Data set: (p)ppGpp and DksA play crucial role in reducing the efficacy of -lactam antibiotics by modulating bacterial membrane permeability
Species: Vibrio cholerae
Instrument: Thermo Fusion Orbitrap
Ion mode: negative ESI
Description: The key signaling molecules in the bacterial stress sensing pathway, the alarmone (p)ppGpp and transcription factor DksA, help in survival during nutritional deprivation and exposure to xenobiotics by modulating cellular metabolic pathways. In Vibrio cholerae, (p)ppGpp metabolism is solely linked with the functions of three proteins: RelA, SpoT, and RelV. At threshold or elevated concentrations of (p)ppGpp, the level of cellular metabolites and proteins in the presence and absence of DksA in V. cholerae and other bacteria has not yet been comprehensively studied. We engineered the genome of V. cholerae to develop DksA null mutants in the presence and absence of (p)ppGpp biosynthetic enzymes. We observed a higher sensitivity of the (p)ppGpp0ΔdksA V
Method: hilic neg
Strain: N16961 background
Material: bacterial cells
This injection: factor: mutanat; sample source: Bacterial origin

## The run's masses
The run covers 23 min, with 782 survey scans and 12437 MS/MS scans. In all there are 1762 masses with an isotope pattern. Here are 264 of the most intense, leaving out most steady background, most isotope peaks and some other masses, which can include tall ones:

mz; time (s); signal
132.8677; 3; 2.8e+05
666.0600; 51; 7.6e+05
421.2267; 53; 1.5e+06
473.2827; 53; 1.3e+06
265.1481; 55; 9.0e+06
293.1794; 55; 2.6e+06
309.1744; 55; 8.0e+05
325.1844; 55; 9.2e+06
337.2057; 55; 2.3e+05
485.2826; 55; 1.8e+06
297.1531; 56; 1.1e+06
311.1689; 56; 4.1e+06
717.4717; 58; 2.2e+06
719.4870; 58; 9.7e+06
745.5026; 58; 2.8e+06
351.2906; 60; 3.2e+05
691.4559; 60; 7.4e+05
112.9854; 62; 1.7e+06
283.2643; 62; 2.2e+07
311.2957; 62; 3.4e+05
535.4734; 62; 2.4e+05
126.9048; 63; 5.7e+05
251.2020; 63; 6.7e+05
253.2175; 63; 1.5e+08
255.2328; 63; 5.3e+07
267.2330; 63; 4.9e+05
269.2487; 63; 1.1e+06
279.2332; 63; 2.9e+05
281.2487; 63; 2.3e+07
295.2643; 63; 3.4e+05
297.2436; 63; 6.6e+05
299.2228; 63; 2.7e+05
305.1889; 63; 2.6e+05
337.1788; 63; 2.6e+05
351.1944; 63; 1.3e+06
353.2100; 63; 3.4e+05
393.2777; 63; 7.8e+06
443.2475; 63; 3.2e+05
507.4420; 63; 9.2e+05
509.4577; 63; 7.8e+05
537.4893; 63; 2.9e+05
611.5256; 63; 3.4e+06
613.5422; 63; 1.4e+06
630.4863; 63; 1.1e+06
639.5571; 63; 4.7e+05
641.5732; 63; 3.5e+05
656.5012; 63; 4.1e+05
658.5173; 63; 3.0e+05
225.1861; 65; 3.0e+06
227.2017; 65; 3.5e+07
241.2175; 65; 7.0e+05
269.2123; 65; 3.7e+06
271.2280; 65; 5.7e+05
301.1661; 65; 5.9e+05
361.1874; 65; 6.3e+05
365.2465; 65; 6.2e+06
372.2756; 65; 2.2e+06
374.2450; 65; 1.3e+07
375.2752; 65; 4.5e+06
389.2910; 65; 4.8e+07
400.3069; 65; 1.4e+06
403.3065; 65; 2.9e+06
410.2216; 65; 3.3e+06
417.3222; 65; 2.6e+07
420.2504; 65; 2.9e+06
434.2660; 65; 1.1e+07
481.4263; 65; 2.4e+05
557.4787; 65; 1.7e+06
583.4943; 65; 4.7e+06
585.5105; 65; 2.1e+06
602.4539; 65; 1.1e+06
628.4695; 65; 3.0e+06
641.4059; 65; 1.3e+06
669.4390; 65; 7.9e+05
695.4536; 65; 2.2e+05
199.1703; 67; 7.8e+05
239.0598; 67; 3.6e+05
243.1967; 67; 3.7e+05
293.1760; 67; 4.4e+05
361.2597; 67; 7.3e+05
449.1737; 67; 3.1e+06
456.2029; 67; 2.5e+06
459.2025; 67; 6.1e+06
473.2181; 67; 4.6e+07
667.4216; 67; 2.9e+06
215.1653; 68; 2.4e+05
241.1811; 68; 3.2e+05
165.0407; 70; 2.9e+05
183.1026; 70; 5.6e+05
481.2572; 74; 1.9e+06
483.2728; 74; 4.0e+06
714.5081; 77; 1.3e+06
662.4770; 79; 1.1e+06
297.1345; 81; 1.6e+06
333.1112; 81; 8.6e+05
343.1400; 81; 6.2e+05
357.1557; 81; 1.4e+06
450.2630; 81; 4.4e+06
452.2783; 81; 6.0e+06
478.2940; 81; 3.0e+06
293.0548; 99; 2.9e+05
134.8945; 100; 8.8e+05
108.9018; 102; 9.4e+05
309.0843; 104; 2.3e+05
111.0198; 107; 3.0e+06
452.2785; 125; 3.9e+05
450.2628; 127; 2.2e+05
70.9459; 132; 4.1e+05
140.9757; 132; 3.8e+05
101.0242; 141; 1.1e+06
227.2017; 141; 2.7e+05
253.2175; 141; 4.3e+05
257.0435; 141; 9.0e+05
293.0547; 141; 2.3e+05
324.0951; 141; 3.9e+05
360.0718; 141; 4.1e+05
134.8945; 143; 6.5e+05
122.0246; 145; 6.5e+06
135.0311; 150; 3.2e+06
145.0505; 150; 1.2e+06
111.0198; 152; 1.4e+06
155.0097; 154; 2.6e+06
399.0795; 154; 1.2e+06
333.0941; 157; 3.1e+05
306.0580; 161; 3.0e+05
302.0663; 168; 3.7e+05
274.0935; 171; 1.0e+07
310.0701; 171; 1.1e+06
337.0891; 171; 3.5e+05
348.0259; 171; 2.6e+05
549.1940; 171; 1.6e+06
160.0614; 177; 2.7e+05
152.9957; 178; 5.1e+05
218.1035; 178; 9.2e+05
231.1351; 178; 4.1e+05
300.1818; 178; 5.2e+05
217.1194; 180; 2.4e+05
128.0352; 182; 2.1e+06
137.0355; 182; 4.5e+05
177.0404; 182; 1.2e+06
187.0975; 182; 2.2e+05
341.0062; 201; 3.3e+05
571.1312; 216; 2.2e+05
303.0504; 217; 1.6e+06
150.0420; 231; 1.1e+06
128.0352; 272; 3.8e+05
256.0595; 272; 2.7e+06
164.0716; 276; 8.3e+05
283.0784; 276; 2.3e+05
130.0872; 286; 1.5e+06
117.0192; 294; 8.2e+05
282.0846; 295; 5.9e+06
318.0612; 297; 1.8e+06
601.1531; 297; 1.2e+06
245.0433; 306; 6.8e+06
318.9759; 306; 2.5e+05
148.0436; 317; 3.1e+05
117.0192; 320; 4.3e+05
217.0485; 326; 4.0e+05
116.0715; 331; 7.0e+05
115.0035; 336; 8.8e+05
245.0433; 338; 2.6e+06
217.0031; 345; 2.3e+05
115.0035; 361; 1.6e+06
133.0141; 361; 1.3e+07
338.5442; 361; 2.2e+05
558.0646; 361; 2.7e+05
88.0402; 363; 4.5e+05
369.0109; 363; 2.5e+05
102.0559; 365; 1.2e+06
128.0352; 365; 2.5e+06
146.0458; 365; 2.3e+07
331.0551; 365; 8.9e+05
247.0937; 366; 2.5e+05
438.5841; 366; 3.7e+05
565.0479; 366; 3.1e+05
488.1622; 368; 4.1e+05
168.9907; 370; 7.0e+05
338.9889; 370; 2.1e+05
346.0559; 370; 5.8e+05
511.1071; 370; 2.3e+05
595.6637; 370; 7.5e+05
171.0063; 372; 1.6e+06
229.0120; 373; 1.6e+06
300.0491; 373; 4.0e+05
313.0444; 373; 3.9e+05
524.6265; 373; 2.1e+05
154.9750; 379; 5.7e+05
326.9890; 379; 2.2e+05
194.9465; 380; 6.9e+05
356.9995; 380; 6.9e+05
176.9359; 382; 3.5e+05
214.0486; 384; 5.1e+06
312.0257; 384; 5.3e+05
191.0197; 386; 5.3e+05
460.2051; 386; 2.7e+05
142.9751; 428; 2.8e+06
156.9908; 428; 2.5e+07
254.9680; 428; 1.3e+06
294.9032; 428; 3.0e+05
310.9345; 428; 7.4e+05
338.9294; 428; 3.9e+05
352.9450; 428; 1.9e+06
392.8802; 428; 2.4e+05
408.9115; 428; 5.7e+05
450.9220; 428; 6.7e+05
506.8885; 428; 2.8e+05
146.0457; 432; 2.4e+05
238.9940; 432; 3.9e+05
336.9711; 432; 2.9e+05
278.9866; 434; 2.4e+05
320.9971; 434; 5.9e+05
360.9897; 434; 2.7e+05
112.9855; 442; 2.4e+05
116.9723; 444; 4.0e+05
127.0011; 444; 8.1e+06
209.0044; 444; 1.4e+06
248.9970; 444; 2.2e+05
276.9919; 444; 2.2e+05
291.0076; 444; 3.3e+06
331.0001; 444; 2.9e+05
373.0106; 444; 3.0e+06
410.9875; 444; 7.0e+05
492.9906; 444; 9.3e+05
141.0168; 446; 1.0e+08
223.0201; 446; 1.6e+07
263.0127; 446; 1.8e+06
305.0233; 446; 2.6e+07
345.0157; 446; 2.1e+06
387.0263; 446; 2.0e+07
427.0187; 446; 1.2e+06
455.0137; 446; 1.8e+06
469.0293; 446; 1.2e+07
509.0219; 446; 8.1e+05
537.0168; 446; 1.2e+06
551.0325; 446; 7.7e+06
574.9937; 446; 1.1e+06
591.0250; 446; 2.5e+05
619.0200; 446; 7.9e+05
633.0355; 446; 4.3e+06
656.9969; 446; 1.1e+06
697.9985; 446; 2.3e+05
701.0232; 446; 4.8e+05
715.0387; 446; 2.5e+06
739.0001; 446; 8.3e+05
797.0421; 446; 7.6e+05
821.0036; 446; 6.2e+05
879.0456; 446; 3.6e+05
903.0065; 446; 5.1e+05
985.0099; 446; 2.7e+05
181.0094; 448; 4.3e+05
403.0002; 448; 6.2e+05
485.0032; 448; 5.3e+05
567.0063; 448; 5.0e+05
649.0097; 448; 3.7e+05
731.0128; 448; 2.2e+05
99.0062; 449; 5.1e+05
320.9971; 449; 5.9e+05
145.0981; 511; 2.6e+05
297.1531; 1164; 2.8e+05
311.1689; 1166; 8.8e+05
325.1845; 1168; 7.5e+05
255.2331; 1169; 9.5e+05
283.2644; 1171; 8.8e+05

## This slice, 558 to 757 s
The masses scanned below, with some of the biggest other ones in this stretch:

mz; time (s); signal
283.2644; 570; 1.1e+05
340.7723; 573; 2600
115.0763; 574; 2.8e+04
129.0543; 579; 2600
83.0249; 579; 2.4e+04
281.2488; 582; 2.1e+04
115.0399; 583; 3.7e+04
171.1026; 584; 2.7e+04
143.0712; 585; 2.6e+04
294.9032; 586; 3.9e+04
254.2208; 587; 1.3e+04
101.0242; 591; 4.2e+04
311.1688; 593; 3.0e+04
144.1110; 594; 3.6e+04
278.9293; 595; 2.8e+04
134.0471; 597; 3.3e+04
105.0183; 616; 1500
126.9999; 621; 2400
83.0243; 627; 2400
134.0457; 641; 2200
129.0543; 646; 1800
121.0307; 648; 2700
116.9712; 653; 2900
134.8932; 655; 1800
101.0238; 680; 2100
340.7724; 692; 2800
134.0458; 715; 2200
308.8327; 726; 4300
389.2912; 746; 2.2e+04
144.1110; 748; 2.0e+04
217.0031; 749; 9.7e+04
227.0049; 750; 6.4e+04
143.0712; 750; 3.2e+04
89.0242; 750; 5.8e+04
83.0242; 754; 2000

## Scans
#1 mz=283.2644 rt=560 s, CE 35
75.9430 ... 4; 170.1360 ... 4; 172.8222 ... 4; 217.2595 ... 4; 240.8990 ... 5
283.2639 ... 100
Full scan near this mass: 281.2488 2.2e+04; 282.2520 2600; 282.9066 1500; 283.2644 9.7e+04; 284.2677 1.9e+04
Tentative composition C18H35O2-.

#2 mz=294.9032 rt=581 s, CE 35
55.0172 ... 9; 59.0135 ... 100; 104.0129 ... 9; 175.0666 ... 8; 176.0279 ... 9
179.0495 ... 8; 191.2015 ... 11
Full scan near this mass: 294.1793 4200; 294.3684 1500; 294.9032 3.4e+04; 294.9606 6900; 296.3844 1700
Likely salt cluster ion: C4H6O8ClK2-. A better scan would help confirm this.

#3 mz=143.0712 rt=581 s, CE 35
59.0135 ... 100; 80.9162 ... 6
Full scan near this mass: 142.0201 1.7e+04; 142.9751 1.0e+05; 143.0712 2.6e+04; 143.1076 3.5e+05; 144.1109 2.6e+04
C7H11O3-; most likely C7H12O3 as [M-H]-. No structure assigned. The spectrum may be mixed.
Peak formulas, by exact mass:
59.0135 C2H3O2-

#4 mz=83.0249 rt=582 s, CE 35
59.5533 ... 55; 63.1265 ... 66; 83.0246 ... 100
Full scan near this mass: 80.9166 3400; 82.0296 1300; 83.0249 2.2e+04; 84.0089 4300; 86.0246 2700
Tentative composition C3H3N2O-. A better scan would help confirm this. Some main peaks are unassigned, so the spectrum may be mixed.

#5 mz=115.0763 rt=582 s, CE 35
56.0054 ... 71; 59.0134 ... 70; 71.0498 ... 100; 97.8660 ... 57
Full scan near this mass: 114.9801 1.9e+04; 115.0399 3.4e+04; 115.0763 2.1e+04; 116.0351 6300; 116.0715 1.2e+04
Tentative composition C6H11O2-. The spectrum may be mixed.
Peak formulas, by exact mass:
59.0134 C2H3O2-
71.0498 C4H7O-

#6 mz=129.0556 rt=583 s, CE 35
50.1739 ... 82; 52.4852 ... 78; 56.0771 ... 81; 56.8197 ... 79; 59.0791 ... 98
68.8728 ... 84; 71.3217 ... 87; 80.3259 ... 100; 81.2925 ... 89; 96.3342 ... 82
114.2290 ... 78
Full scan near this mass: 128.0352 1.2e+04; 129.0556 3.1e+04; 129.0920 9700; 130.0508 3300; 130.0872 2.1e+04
Tentative composition C6H9O3-. A better scan would help confirm this. Some main peaks are unassigned, so the spectrum may be mixed.

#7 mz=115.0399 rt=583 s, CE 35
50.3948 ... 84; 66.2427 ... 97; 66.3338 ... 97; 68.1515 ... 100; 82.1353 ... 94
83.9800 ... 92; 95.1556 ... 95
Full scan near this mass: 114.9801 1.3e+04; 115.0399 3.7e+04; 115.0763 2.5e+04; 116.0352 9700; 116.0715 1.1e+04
Ion formula C5H7O3-; adduct and structure open. A better scan would help confirm this. Some main peaks are unassigned, so the spectrum may be mixed. The spectrum may be mixed.

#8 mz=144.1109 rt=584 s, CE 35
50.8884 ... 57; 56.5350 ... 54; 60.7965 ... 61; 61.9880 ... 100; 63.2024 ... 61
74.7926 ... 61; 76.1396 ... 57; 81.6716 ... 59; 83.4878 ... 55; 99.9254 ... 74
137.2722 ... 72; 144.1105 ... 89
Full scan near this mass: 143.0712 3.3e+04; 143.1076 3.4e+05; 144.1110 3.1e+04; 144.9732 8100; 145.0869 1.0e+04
Tentative composition C8H15O2-. The selected precursor is its M+1 isotope peak.

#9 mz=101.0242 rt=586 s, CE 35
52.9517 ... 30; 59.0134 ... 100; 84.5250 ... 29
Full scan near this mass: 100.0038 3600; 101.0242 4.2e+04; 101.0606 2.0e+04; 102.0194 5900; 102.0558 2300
C4H5O3-; most likely C4H6O3 as [M-H]-. No structure assigned. A better scan would help confirm this.
Peak formulas, by exact mass:
59.0134 C2H3O2-
Structure candidates for C4H6O3 [M-H]-, most likely first:
Acetic anhydride, CC(=O)OC(C)=O (22%)
something else (78%)

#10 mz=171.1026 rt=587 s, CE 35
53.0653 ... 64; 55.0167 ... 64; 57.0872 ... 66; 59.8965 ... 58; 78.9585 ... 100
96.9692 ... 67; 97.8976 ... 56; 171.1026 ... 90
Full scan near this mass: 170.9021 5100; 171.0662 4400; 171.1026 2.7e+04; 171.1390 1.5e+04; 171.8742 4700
Tentative composition C9H15O3-. A better scan would help confirm this. Some main peaks are unassigned, so the spectrum may be mixed. The spectrum may be mixed.

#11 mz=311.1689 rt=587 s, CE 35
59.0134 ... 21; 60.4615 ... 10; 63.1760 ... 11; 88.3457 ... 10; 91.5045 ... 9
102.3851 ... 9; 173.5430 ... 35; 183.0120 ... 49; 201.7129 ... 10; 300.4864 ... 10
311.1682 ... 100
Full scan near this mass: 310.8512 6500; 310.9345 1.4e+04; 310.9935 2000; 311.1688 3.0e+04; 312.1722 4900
Tentative composition C17H27O3S-. A better scan would help confirm this.

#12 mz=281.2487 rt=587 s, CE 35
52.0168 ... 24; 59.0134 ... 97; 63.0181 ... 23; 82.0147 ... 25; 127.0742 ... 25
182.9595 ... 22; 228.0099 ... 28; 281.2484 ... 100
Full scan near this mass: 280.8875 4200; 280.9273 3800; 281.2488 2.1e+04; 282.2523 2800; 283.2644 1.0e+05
Tentative composition C18H33O2-.

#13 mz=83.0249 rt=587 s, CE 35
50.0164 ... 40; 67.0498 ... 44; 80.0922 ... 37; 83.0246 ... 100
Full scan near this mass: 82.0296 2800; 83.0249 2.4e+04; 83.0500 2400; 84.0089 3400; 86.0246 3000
Tentative composition C3H3N2O-. A better scan would help confirm this. Some main peaks are unassigned, so the spectrum may be mixed.

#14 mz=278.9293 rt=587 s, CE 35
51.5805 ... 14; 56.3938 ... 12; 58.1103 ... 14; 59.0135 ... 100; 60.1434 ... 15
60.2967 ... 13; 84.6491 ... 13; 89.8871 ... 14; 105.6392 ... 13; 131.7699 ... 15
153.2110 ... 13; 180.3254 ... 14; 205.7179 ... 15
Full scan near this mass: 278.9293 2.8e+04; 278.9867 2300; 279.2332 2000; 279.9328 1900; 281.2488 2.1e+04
Likely salt cluster ion: C4H6O8ClNaK-. A better scan would help confirm this.

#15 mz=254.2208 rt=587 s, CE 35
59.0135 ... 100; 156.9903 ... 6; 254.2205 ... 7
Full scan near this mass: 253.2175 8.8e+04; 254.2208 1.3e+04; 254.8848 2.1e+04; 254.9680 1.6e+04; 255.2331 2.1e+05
Tentative composition C16H29O2-. The selected precursor is its M+1 isotope peak. The spectrum may be mixed.

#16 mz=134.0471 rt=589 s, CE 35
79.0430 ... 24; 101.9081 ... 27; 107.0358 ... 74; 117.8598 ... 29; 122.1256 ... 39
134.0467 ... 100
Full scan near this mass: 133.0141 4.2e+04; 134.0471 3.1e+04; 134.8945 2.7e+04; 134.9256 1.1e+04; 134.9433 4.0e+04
Ion formula C5H4N5-; adduct and structure open. A better scan would help confirm this.

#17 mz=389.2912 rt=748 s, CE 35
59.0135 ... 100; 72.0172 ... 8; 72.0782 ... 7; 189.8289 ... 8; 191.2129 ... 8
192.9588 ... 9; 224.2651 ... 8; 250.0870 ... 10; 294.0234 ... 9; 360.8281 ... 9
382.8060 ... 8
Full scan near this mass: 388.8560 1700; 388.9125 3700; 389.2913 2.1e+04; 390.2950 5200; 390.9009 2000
Tentative composition C21H41O6-.
Peak formulas, by exact mass:
59.0135 C2H3O2-

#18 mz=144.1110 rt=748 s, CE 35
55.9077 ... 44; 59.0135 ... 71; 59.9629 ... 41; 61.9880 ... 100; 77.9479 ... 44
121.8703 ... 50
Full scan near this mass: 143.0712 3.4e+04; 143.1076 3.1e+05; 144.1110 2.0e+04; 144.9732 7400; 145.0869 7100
Tentative composition C8H15O2-. The selected precursor is its M+1 isotope peak.

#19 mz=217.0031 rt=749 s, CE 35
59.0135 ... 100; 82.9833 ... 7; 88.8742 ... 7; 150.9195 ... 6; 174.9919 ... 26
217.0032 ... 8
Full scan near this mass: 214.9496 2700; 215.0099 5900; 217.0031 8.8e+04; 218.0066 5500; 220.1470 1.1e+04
Losses from the precursor: C2H2O to 174.9919.

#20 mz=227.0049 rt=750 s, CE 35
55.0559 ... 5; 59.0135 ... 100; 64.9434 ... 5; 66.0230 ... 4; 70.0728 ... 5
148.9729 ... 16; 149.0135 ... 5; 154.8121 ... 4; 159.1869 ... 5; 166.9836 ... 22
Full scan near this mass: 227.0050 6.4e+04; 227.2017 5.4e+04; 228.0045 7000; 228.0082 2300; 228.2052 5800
Losses from the precursor: C2H4O2 to 166.9836. Formula candidates: C6H11O5S2- 0.11.

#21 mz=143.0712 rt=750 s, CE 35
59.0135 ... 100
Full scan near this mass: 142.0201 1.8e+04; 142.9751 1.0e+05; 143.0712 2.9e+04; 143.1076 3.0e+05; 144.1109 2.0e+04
C7H11O3-; most likely C7H12O3 as [M-H]-. No structure assigned. A better scan would help confirm this. The spectrum may be mixed.
Peak formulas, by exact mass:
59.0135 C2H3O2-

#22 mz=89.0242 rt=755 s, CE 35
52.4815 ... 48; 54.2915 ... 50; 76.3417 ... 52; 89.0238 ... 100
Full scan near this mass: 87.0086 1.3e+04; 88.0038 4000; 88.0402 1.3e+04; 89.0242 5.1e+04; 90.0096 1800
Ion formula C3H5O3-; adduct and structure open. May be an in-source fragment. Some main peaks are unassigned, so the spectrum may be mixed.

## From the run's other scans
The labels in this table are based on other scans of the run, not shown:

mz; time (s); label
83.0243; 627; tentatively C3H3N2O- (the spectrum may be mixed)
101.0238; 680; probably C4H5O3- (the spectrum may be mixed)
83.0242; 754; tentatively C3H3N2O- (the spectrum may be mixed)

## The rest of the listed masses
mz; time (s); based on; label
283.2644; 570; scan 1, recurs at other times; tentatively C18H35O2- (perhaps background, or a peak's tail)
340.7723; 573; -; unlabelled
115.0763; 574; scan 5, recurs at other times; tentatively C6H11O2- (the spectrum may be mixed) (perhaps background, or a peak's tail)
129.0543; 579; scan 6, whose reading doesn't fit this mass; unlabelled
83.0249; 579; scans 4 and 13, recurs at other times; tentatively C3H3N2O- (the spectrum may be mixed) (perhaps background, or a peak's tail)
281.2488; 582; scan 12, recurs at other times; tentatively C18H33O2- (perhaps background, or a peak's tail)
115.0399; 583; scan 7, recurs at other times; probably C5H7O3- (the spectrum may be mixed) (perhaps background, or a peak's tail)
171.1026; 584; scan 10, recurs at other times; tentatively C9H15O3- (the spectrum may be mixed) (perhaps background, or a peak's tail)
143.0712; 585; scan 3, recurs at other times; probably C7H12O3 [M-H]- (the spectrum may be mixed) (perhaps background, or a peak's tail)
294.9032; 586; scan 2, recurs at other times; probably a salt cluster ion (perhaps background, or a peak's tail)
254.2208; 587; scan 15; perhaps an isotope peak of C16H29O2-
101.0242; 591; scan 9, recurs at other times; probably C4H6O3 [M-H]- (perhaps background, or a peak's tail)
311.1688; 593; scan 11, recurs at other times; tentatively C17H27O3S- (perhaps background, or a peak's tail)
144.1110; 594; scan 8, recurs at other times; perhaps an isotope peak of C8H15O2- (perhaps background, or a peak's tail)
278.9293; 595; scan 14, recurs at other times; probably a salt cluster ion (perhaps background, or a peak's tail)
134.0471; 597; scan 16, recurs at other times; probably C5H4N5- (perhaps background, or a peak's tail)
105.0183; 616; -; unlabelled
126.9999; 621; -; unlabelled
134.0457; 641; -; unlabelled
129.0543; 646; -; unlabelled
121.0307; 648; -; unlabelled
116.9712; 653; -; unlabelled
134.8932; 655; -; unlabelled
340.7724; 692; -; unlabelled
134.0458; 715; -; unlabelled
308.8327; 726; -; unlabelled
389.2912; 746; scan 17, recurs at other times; tentatively C21H41O6- (perhaps background, or a peak's tail)
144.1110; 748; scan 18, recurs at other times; perhaps an isotope peak of C8H15O2- (perhaps background, or a peak's tail)
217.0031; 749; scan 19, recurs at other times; unlabelled (perhaps background, or a peak's tail)
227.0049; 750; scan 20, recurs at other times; unlabelled (perhaps background, or a peak's tail)
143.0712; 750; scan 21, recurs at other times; probably C7H12O3 [M-H]- (the spectrum may be mixed) (perhaps background, or a peak's tail)
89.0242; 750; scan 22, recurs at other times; probably C3H5O3- (the spectrum may be mixed) (perhaps background, or a peak's tail)